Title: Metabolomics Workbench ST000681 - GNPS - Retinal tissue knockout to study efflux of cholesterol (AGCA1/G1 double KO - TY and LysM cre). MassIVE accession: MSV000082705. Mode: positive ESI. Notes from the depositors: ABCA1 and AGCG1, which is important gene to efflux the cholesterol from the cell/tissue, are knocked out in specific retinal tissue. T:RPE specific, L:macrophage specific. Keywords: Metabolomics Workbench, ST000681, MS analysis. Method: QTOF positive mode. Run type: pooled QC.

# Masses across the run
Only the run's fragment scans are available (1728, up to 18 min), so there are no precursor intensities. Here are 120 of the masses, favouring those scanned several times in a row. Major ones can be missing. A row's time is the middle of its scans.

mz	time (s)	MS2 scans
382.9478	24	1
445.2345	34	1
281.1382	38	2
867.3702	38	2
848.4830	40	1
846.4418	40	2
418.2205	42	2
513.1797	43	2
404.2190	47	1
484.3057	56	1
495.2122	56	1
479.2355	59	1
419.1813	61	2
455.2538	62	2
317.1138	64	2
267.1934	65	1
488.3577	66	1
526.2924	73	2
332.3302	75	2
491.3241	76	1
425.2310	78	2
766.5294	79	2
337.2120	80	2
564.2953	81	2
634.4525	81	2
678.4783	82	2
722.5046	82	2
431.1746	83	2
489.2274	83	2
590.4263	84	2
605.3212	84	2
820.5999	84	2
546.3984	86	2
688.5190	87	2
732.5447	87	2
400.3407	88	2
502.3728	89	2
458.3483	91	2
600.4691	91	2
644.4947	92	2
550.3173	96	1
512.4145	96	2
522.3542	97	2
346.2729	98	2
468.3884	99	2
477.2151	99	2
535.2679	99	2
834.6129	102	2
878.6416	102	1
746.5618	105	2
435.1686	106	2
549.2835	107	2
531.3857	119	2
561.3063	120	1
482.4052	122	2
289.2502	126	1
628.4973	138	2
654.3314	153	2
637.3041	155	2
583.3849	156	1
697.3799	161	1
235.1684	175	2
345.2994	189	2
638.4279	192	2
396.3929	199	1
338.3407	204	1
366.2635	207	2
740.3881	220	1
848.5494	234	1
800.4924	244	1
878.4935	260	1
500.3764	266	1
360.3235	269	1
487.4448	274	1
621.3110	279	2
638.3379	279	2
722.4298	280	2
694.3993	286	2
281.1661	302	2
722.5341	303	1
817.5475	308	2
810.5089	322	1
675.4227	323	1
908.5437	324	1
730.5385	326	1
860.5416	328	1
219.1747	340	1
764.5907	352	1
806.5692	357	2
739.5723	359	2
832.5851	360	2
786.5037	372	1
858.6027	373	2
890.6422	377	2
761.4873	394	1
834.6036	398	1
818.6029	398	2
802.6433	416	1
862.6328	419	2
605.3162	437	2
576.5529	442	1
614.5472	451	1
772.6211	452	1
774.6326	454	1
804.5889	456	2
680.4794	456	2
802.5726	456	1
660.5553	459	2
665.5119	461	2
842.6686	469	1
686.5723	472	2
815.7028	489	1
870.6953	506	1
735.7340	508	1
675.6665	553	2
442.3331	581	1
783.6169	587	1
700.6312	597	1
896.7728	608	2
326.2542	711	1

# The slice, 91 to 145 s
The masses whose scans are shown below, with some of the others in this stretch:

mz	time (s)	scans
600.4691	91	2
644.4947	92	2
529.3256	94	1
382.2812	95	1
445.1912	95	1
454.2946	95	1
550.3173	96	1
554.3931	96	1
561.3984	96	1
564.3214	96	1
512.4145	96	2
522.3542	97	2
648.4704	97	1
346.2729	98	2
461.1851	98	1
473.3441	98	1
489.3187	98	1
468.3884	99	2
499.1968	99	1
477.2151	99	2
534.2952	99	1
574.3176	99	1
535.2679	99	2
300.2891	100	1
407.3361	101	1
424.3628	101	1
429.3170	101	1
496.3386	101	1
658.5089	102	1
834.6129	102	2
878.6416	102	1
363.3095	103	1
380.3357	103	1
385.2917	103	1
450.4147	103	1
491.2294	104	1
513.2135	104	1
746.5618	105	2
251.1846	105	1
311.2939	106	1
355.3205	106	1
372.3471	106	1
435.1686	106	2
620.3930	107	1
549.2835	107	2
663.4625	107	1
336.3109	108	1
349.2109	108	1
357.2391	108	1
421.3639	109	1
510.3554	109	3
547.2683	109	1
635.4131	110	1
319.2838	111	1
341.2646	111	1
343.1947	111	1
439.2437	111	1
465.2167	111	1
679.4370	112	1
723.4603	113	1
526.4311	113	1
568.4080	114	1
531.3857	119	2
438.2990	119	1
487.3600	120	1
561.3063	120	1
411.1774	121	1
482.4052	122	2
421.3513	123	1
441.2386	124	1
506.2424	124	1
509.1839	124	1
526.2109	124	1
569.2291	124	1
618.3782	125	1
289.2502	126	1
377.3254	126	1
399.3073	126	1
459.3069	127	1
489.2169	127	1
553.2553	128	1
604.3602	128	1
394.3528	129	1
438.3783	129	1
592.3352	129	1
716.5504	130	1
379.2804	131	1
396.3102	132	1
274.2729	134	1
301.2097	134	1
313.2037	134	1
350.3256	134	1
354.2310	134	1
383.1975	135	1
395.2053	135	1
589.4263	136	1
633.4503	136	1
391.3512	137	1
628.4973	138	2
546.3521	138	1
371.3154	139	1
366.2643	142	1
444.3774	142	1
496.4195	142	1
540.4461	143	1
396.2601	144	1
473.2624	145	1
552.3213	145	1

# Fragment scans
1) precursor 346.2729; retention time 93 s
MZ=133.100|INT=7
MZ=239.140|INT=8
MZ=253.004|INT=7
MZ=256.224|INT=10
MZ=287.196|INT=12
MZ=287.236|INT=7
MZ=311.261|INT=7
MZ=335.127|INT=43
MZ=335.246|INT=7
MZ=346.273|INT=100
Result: Tentative composition C22H36NO2+. This scan alone may not settle the call.

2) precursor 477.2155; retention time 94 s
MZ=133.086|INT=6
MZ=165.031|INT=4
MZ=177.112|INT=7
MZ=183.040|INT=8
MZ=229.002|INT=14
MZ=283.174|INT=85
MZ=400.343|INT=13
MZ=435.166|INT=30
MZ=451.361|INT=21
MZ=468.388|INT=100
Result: Tentative composition C22H39O7P2+. This scan alone may not settle the call.

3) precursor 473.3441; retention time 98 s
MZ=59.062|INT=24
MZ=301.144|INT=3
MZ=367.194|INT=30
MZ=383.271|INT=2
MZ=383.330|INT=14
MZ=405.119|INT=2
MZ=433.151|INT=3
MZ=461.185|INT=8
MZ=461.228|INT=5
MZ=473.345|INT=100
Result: Tentative composition C24H50NaO7+. Another ion of the same compound would help confirm this.

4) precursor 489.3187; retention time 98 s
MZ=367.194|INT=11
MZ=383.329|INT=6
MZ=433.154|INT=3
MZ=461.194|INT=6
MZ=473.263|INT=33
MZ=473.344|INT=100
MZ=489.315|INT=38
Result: Tentative composition C29H45O6+. Possibly formed in the source. Much of the strong signal is not assigned to this ion.

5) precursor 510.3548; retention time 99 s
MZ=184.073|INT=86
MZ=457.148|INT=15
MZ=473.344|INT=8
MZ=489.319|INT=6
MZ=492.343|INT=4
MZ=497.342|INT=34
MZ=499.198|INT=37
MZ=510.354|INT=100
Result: Tentative composition C25H53NO7P+. (p = 0.86).
Fragment ions:
  510.354: precursor
  492.343: C25H51NO6P+ (loss of H2O)
  184.073: C5H15NO4P+

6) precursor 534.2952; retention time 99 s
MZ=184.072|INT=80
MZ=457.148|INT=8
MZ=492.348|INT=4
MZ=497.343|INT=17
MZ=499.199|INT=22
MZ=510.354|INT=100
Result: Tentative composition C24H50KNO7P+. Another ion of the same compound would help confirm this. Much of the strong signal is not assigned to this ion.

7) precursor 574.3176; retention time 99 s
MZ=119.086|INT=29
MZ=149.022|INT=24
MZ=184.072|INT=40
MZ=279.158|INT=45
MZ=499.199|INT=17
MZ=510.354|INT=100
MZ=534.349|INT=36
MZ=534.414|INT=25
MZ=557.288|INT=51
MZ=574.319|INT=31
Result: Neutral losses: NH3 to 557.288. Small ions: 119.086 C9H11+.

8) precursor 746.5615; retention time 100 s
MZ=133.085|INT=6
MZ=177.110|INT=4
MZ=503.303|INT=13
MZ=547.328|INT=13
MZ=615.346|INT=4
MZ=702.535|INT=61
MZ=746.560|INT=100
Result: Tentative composition C37H80NO13+. This scan alone may not settle the call.

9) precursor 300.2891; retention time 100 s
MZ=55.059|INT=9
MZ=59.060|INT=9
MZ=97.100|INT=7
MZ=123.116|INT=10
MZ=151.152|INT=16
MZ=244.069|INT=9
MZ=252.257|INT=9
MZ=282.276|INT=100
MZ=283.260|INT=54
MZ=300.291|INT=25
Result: Ion formula C18H38NO2+; adduct and structure open. This scan alone may not settle the call.

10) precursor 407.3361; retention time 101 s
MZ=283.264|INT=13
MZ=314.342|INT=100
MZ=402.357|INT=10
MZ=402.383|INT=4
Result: Tentative composition C22H47O6+. This scan alone may not settle the call.

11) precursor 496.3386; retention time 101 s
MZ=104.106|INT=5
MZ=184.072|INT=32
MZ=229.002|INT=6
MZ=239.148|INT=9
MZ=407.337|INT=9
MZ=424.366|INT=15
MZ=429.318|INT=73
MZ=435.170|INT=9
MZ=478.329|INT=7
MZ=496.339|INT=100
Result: Fragments are those of a lysophosphatidylcholine. Mass fits LPC 16:0, C24H50NO7P, as [M+H]+. Branching and the place of the chain on the backbone are not determined.
Fragment ions:
  496.339: precursor
  478.329: C24H49NO6P+ (loss of H2O)
  184.072: C5H15NO4P+
  104.106: C5H14NO+

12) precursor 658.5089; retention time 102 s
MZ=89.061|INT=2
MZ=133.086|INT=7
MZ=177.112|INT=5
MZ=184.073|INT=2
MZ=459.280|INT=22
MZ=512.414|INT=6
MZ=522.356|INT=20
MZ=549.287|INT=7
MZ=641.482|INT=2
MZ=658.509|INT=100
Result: Tentative composition C33H72NO11+. (p = 0.65).
Fragment ions:
  658.509: precursor
  641.482: C33H69O11+ (loss of NH3)
  459.280: C20H43O11+
  177.112: C8H17O4+
  133.086: C6H13O3+
  89.061: C4H9O2+
Chance of each structure for C33H68O11 [M+NH4]+:
  27% CCCCCCCCCCCC(C)OCCOCCOCCOCCOCCOCCOCCOCCOCCOCCO
  11% C13-Alcohol-10-ethoxylate, CCCCCCCCCCCCCOCCOCCOCCOCCOCCOCCOCCOCCOCCOCCO
  62% none of these

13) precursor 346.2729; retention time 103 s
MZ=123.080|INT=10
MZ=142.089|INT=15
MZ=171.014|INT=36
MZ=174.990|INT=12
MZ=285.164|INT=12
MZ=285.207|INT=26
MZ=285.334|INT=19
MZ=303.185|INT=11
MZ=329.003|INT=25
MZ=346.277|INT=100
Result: Unassigned.

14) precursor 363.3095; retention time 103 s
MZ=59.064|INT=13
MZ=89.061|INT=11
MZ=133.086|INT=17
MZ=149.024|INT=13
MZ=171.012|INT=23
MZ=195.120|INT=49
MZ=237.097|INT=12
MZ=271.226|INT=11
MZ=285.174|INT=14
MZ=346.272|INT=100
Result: Tentative composition C20H43O5+. This scan alone may not settle the call.

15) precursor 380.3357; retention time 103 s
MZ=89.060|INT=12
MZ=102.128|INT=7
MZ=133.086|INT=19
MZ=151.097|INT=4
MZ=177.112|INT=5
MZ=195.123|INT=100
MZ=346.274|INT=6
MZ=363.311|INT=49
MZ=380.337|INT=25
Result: Likely 3,6,9,12-Tetraoxatetracosan-1-ol, CCCCCCCCCCCCOCCOCCOCCOCCO or a close isomer (C20H42O5, [M+NH4]+). (p = 0.79). Class: Organooxygen compounds.
Fragment ions:
  380.337: precursor
  363.311: C20H43O5+ (loss of NH3)
  195.123: C8H19O5+

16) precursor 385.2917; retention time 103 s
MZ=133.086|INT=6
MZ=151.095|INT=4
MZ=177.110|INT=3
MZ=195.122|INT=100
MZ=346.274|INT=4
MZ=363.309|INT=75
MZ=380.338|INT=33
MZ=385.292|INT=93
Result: Comes out with scan 15, and the two masses fit one molecule, C20H42O5, as [M+NH4]+ there and [M+Na]+ here. Likely 3,6,9,12-Tetraoxatetracosan-1-ol, CCCCCCCCCCCCOCCOCCOCCOCCO or a close isomer (C20H42O5, [M+Na]+).

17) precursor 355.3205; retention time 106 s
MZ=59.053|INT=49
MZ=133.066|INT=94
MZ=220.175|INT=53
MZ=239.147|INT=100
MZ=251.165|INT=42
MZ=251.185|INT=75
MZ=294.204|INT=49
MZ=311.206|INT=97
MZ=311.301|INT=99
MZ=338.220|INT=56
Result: Tentative composition C22H43O3+. Much of the strong signal is not assigned to this ion.

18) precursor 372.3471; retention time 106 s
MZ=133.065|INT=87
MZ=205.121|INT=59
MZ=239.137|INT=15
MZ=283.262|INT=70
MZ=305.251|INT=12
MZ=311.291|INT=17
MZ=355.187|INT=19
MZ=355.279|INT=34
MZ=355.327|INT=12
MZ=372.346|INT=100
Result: Tentative composition C22H46NO3+.

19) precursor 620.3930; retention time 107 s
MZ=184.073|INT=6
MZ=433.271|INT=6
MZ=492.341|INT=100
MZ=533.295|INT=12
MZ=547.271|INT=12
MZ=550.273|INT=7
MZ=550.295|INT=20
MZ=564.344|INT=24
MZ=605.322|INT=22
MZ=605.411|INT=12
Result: Tentatively the lipid PS 25:0 (C31H60NO10P, [M+H-H2O]+).

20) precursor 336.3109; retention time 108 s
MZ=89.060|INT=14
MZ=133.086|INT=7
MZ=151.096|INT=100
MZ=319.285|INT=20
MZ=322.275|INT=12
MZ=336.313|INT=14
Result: [M+NH4]+ of C18H38O4; a weak lead is Triethylene Glycol Monododecyl Ether, CCCCCCCCCCCCOCCOCCOCCO or something close to it. (p = 0.69). Class: Organooxygen compounds.
Fragment ions:
  336.313: precursor
  319.285: C18H39O4+ (loss of NH3)
  151.096: C6H15O4+

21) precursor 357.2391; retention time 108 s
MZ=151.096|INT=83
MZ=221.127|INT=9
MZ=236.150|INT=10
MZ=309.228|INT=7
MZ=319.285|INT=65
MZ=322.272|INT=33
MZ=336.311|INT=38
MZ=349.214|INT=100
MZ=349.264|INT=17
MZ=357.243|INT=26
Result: Elutes with scan 20, and together they fit one molecule, C18H38O4, as [M+NH4]+ there and [M+K]+ here. So this ion is probably C18H38KO4+.

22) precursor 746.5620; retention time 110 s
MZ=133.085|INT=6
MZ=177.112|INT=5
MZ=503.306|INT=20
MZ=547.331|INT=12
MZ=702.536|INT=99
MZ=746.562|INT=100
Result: Tentative composition C37H80NO13+. This scan alone may not settle the call.

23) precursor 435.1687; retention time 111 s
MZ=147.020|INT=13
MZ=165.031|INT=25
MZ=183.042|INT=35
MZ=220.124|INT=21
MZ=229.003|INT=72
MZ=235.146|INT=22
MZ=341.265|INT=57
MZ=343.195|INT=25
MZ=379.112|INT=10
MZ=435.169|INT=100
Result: C19H33O7P2+; most likely C19H32O7P2 as [M+H]+. No structure assigned. (p = 0.83). Class: Benzene and substituted derivatives. This scan alone may not settle the call.
Fragment ions:
  435.169: precursor
  220.124: C17H16+•
  165.031: C5H10O4P+
  147.020: C5H8O3P+
Chance of each structure for C19H32O7P2 [M+H]+:
  16% CC(C)(C)c1ccc(OP2OCC(CO)(COP(O)O)CO2)c(C(C)(C)C)c1 (in silico)
  84% none of these

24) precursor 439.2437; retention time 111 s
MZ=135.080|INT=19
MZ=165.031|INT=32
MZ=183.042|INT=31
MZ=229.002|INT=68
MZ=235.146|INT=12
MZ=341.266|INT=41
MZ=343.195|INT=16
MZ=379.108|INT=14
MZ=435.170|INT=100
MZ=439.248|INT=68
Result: Neutral losses: H3PO4 to 341.266.

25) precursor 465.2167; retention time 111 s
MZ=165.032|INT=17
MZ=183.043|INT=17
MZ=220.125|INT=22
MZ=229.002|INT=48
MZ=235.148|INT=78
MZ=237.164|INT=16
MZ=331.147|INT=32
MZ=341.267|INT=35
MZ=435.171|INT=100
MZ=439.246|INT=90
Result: Unassigned.

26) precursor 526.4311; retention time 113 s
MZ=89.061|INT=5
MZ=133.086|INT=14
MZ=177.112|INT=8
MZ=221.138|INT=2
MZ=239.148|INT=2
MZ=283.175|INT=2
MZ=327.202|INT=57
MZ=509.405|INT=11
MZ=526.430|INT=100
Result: C27H60NO8+; most likely C27H56O8 as [M+NH4]+. No structure assigned. (p = 0.92). Class: Organooxygen compounds.
Fragment ions:
  526.430: precursor
  509.405: C27H57O8+ (loss of NH3)
  327.202: C14H31O8+
  283.175: C12H27O7+

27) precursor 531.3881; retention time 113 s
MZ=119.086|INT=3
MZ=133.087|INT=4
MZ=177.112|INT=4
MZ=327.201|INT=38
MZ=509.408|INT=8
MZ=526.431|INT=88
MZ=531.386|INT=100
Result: Ion formula C27H56NaO8+; adduct and structure open. Another ion of the same compound would help confirm this.

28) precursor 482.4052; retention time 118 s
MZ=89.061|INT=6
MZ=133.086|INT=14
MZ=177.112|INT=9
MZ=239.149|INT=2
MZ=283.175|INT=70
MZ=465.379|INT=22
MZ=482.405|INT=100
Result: C25H56NO7+; most likely C25H52O7 as [M+NH4]+. No structure assigned. (p = 0.94). Class: Organooxygen compounds.
Fragment ions:
  482.405: precursor
  465.379: C25H53O7+ (loss of NH3)
  283.175: C12H27O7+
Chance of each structure for C25H52O7 [M+NH4]+:
  22% CCCCCCCCCCCCCOCCOCCOCCOCCOCCOCCO
  10% CCCCCCCCCCCC(C)OCCOCCOCCOCCOCCOCCO (in silico)
  68% none of these

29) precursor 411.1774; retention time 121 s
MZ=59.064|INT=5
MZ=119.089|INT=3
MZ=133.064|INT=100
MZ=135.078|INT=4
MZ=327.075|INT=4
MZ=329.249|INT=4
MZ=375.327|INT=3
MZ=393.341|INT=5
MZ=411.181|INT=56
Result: Candidate ion formulas, none certain: C20H28KN4O3+ 0.43.

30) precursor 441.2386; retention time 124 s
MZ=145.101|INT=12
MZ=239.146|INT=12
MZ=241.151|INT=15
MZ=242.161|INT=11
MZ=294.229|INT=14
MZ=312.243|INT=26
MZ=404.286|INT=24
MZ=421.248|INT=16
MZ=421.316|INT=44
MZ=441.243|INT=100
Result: Small ions: 145.101 C11H13+.

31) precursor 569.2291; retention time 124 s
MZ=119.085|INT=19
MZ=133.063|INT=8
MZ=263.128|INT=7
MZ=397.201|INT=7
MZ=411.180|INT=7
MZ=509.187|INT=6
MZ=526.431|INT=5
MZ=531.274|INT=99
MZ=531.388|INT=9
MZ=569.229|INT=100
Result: Tentative composition C33H38KO6+. Another ion of the same compound would help confirm this.

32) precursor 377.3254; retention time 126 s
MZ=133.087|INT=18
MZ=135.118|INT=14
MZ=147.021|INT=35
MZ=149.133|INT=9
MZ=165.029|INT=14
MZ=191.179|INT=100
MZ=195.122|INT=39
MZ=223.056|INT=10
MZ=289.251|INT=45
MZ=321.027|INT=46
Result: Tentative composition C21H45O5+. (p = 0.56).
Fragment ions:
  289.251: C20H33O+
  195.122: C8H19O5+
  191.179: C14H23+
  149.133: C11H17+
Chance of each structure for C21H44O5 [M+H]+:
  40% 2-[2-[2-(2-tridecoxyethoxy)ethoxy]ethoxy]ethanol, CCCCCCCCCCCCCOCCOCCOCCOCCO
  60% none of these

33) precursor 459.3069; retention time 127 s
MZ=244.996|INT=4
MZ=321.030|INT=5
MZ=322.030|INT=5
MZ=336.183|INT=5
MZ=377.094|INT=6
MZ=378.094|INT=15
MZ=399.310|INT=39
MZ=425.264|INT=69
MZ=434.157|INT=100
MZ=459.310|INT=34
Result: Tentative composition C23H48KO6+. Another ion of the same compound would help confirm this.

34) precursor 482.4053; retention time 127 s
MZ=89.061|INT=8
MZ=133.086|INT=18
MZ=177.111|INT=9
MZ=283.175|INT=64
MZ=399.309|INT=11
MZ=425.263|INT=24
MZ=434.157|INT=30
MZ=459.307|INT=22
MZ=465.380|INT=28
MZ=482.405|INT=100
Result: C25H56NO7+; most likely C25H52O7 as [M+NH4]+. No structure assigned. (p = 0.86). Class: Organooxygen compounds. This scan alone may not settle the call.
Fragment ions:
  482.405: precursor
  465.380: C25H53O7+ (loss of NH3)
  283.175: C12H27O7+
Chance of each structure for C25H52O7 [M+NH4]+:
  18% CCCCCCCCCCCCCOCCOCCOCCOCCOCCOCCO
  8% CCCCCCCCCCCC(C)OCCOCCOCCOCCOCCOCCO (in silico)
  74% none of these

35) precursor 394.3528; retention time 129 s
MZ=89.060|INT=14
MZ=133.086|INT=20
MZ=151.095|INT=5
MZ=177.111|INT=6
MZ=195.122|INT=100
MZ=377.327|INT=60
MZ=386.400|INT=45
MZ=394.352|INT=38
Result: C21H48NO5+; most likely C21H44O5 as [M+NH4]+. No structure assigned. (p = 0.93). Class: Organooxygen compounds.
Fragment ions:
  394.352: precursor
  377.327: C21H45O5+ (loss of NH3)
  195.122: C8H19O5+
  151.095: C6H15O4+
Chance of each structure for C21H44O5 [M+NH4]+:
  26% 2-[2-[2-(2-tridecoxyethoxy)ethoxy]ethoxy]ethanol, CCCCCCCCCCCCCOCCOCCOCCOCCO
  3% 2-[2-[2-[2-(11-methyldodecoxy)ethoxy]ethoxy]ethoxy]ethanol, CC(C)CCCCCCCCCCOCCOCCOCCOCCO
  71% none of these

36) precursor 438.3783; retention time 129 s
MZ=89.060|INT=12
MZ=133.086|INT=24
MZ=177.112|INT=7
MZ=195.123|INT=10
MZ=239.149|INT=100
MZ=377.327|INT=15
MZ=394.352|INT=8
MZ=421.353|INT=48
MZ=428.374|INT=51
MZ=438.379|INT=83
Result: C23H52NO6+; most likely C23H48O6 as [M+NH4]+. No structure assigned. (p = 0.94). Class: Organooxygen compounds.
Fragment ions:
  438.379: precursor
  421.353: C23H49O6+ (loss of NH3)
  377.327: C21H45O5+ (loss of C2H7NO)
  239.149: C10H23O6+
  195.123: C8H19O5+
Chance of each structure for C23H48O6 [M+NH4]+:
  20% 2-[2-[2-[2-(2-tridecoxyethoxy)ethoxy]ethoxy]ethoxy]ethanol, CCCCCCCCCCCCCOCCOCCOCCOCCOCCO
  8% CCCCCCCCCCCC(C)OCCOCCOCCOCCOCCO (in silico)
  3% CC(C)CC(C)CCCC(C)CCOCCOCCOCCOCCOCCO
  69% none of these

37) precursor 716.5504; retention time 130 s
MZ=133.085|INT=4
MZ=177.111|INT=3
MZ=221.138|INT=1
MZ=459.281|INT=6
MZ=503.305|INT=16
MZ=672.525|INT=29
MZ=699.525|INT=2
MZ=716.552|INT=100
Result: Tentative composition C36H78NO12+. (p = 0.61).
Fragment ions:
  716.552: precursor
  699.525: C36H75O12+ (loss of NH3)
  503.305: C22H47O12+
  459.281: C20H43O11+
  177.111: C8H17O4+
  133.085: C6H13O3+

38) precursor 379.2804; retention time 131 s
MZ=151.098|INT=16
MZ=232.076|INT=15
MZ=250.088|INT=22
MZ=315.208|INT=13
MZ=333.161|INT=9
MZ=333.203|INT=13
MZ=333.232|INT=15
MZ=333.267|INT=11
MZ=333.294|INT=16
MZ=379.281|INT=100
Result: Unknown.

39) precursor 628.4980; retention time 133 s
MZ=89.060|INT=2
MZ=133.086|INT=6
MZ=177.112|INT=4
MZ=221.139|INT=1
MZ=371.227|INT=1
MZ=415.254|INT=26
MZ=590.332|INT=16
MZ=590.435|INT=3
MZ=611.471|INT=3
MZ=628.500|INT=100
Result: C32H70NO10+; most likely C32H66O10 as [M+NH4]+. No structure assigned. (p = 0.88).
Fragment ions:
  611.471: C32H67O10+ (loss of NH3)
  415.254: C18H39O10+
  371.227: C16H35O9+
  221.139: C10H21O5+
  177.112: C8H17O4+
  133.086: C6H13O3+
  89.060: C4H9O2+
Chance of each structure for C32H66O10 [M+NH4]+:
  39% CCCCCCCCCCCCCCOCCOCCOCCOCCOCCOCCOCCOCCOCCO
  4% CCCCCCCCCCCCC(C)OCCOCCOCCOCCOCCOCCOCCOCCOCCO (in silico)
  57% none of these

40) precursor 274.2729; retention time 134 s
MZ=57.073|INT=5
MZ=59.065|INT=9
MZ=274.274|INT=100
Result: Tentative composition C16H36NO2+. This scan alone may not settle the call.

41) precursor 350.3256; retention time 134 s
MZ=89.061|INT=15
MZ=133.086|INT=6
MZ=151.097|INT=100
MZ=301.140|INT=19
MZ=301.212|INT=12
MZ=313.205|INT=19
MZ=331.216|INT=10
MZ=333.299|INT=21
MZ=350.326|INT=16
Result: Neutral losses: NH3 to 333.299. Small ions: 133.086 C6H13O3+.

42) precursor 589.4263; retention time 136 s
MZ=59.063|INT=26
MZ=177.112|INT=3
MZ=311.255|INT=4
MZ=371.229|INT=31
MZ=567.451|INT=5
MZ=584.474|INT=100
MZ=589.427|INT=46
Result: Tentative composition C30H62NaO9+. Another ion of the same compound would help confirm this.

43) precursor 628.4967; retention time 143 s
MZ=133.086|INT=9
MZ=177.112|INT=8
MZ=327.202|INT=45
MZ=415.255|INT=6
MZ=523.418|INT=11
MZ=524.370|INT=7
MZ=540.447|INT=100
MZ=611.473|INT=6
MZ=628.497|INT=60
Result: Tentative composition C32H70NO10+. This scan alone may not settle the call.

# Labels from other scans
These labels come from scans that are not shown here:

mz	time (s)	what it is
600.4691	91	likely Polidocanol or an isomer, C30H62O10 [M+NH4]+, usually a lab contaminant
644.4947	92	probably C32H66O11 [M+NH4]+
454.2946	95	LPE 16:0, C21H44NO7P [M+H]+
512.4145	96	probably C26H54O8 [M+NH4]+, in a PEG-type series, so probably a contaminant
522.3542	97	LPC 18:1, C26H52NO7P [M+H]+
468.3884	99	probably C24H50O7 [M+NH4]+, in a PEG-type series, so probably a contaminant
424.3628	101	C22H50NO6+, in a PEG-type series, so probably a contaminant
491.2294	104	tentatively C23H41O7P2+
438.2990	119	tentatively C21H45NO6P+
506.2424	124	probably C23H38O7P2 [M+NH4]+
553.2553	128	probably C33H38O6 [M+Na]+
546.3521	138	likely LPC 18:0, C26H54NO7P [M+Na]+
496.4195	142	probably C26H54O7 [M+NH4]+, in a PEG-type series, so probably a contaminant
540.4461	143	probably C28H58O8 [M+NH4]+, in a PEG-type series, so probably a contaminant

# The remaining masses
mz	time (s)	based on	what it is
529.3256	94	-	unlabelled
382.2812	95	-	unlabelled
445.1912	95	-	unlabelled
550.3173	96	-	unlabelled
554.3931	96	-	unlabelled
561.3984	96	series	likely a PEG-type polymer or detergent, one of a series 44.026 Da apart in neutral mass
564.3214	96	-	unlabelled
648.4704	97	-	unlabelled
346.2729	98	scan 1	tentatively C22H36NO2+
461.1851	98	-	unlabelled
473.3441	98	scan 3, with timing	probably [M+Na]+ of the molecule that gives 468.3884 (C24H50O7), in a PEG-type series, so probably a contaminant
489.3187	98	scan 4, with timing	tentatively C29H45O6+ (the spectrum may be mixed), though it may just be [M+K]+ of the molecule that gives 468.3884 (C24H50O7)
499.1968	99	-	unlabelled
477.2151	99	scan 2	tentatively C22H39O7P2+
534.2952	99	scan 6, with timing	probably [M+K]+ of the molecule that gives 496.3386 (LPC 16:0)
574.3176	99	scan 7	unlabelled
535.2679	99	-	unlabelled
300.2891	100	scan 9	probably C18H38NO2+
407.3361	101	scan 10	tentatively C22H47O6+
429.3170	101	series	likely a PEG-type polymer or detergent, one of a series 44.026 Da apart in neutral mass
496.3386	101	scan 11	LPC 16:0, C24H50NO7P [M+H]+
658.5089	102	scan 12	tentatively C33H72NO11+
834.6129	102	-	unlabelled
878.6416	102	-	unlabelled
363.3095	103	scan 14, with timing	probably [M+H]+ of the molecule that gives 380.3357 (likely 3,6,9,12-Tetraoxatetracosan-1-ol or an isomer), usually a lab contaminant
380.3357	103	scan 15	likely 3,6,9,12-Tetraoxatetracosan-1-ol or an isomer, C20H42O5 [M+NH4]+, usually a lab contaminant
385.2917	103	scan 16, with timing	probably [M+Na]+ of the molecule that gives 380.3357 (likely 3,6,9,12-Tetraoxatetracosan-1-ol or an isomer), usually a lab contaminant
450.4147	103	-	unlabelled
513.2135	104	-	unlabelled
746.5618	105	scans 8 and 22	tentatively C37H80NO13+
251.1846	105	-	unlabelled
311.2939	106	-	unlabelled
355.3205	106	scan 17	tentatively C22H43O3+ (the spectrum may be mixed)
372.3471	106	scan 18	tentatively C22H46NO3+
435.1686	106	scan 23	probably C19H32O7P2 [M+H]+
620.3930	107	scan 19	tentatively PS 25:0, C31H60NO10P [M+H-H2O]+
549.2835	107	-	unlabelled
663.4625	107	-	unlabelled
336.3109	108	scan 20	tentatively Triethylene Glycol Monododecyl Ether or an isomer, C18H38O4 [M+NH4]+, usually a lab contaminant
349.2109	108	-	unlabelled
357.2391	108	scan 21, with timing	probably [M+K]+ of the molecule that gives 336.3109 (tentatively Triethylene Glycol Monododecyl Ether or an isomer), usually a lab contaminant
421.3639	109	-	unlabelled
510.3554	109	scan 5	tentatively C25H53NO7P+
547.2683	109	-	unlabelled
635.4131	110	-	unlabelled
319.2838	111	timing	probably [M+H]+ of the molecule that gives 336.3109 (tentatively Triethylene Glycol Monododecyl Ether or an isomer), usually a lab contaminant
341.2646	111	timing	probably [M+Na]+ of the molecule that gives 336.3109 (tentatively Triethylene Glycol Monododecyl Ether or an isomer), usually a lab contaminant
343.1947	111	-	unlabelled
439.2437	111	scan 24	unlabelled
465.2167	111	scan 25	unlabelled
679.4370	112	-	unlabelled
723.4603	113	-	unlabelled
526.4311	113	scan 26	probably C27H56O8 [M+NH4]+, in a PEG-type series, so probably a contaminant
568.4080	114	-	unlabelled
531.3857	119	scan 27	probably C27H56NaO8+
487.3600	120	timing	probably [M+Na]+ of the molecule that gives 482.4052 (C25H52O7), in a PEG-type series, so probably a contaminant
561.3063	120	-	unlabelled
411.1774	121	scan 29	unlabelled
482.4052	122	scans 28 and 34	probably C25H52O7 [M+NH4]+, in a PEG-type series, so probably a contaminant
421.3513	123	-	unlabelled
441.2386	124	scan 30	unlabelled
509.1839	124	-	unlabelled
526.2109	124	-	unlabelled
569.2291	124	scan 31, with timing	probably [M+K]+ of the molecule that gives 553.2553 (C33H38O6)
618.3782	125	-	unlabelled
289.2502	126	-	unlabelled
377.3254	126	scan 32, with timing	probably [M+H]+ of the molecule that gives 394.3528 (C21H44O5), in a PEG-type series, so probably a contaminant
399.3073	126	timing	probably [M+Na]+ of the molecule that gives 394.3528 (C21H44O5), in a PEG-type series, so probably a contaminant
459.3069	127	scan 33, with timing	probably [M+K]+ of the molecule that gives 438.3783 (C23H48O6), in a PEG-type series, so probably a contaminant
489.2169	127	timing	probably [M+H]+ of the molecule that gives 506.2424 (C23H38O7P2)
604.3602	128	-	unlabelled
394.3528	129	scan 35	probably C21H44O5 [M+NH4]+, in a PEG-type series, so probably a contaminant
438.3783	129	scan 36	probably C23H48O6 [M+NH4]+, in a PEG-type series, so probably a contaminant
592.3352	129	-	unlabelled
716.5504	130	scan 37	tentatively C36H78NO12+
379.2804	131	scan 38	unlabelled
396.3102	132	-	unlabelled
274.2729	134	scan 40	tentatively C16H36NO2+
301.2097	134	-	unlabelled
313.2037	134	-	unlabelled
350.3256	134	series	likely a PEG-type polymer or detergent, one of a series 44.026 Da apart in neutral mass
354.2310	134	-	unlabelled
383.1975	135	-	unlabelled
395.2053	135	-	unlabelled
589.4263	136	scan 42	tentatively C30H62NaO9+
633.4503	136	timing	probably [M+Na]+ of the molecule that gives 628.4973 (C32H66O10), in a PEG-type series, so probably a contaminant
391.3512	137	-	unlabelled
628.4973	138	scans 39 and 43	probably C32H66O10 [M+NH4]+, in a PEG-type series, so probably a contaminant
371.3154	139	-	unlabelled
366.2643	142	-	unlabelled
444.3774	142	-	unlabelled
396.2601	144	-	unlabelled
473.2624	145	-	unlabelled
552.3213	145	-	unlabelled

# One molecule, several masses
- At 99 s, 2 masses probably come from one molecule, C24H50O7, in a PEG-type series, so probably a contaminant: 468.3884 [M+NH4]+ and 473.3441 [M+Na]+.
- At 101 s, 2 masses probably come from one molecule, LPC 16:0 (C24H50NO7P): 496.3386 [M+H]+ and 534.2952 [M+K]+.
- At 103 s, 3 masses probably come from one molecule, likely 3,6,9,12-Tetraoxatetracosan-1-ol or an isomer (C20H42O5), usually a lab contaminant: 380.3357 [M+NH4]+, 363.3095 [M+H]+ and 385.2917 [M+Na]+.
- At 108 s, 4 masses probably come from one molecule, tentatively Triethylene Glycol Monododecyl Ether or an isomer (C18H38O4), usually a lab contaminant: 336.3109 [M+NH4]+, 319.2838 [M+H]+, 341.2646 [M+Na]+ and 357.2391 [M+K]+.
- At 122 s, 2 masses probably come from one molecule, C25H52O7, in a PEG-type series, so probably a contaminant: 482.4052 [M+NH4]+ and 487.3600 [M+Na]+.
- At 124 s, 2 masses probably come from one molecule, C23H38O7P2: 506.2424 [M+NH4]+ and 489.2169 [M+H]+.
- At 128 s, 2 masses probably come from one molecule, C33H38O6: 553.2553 [M+Na]+ and 569.2291 [M+K]+.
- At 129 s, 3 masses probably come from one molecule, C21H44O5, in a PEG-type series, so probably a contaminant: 394.3528 [M+NH4]+, 377.3254 [M+H]+ and 399.3073 [M+Na]+.
- At 129 s, 2 masses probably come from one molecule, C23H48O6, in a PEG-type series, so probably a contaminant: 438.3783 [M+NH4]+ and 459.3069 [M+K]+.
- At 138 s, 2 masses probably come from one molecule, C32H66O10, in a PEG-type series, so probably a contaminant: 628.4973 [M+NH4]+ and 633.4503 [M+Na]+.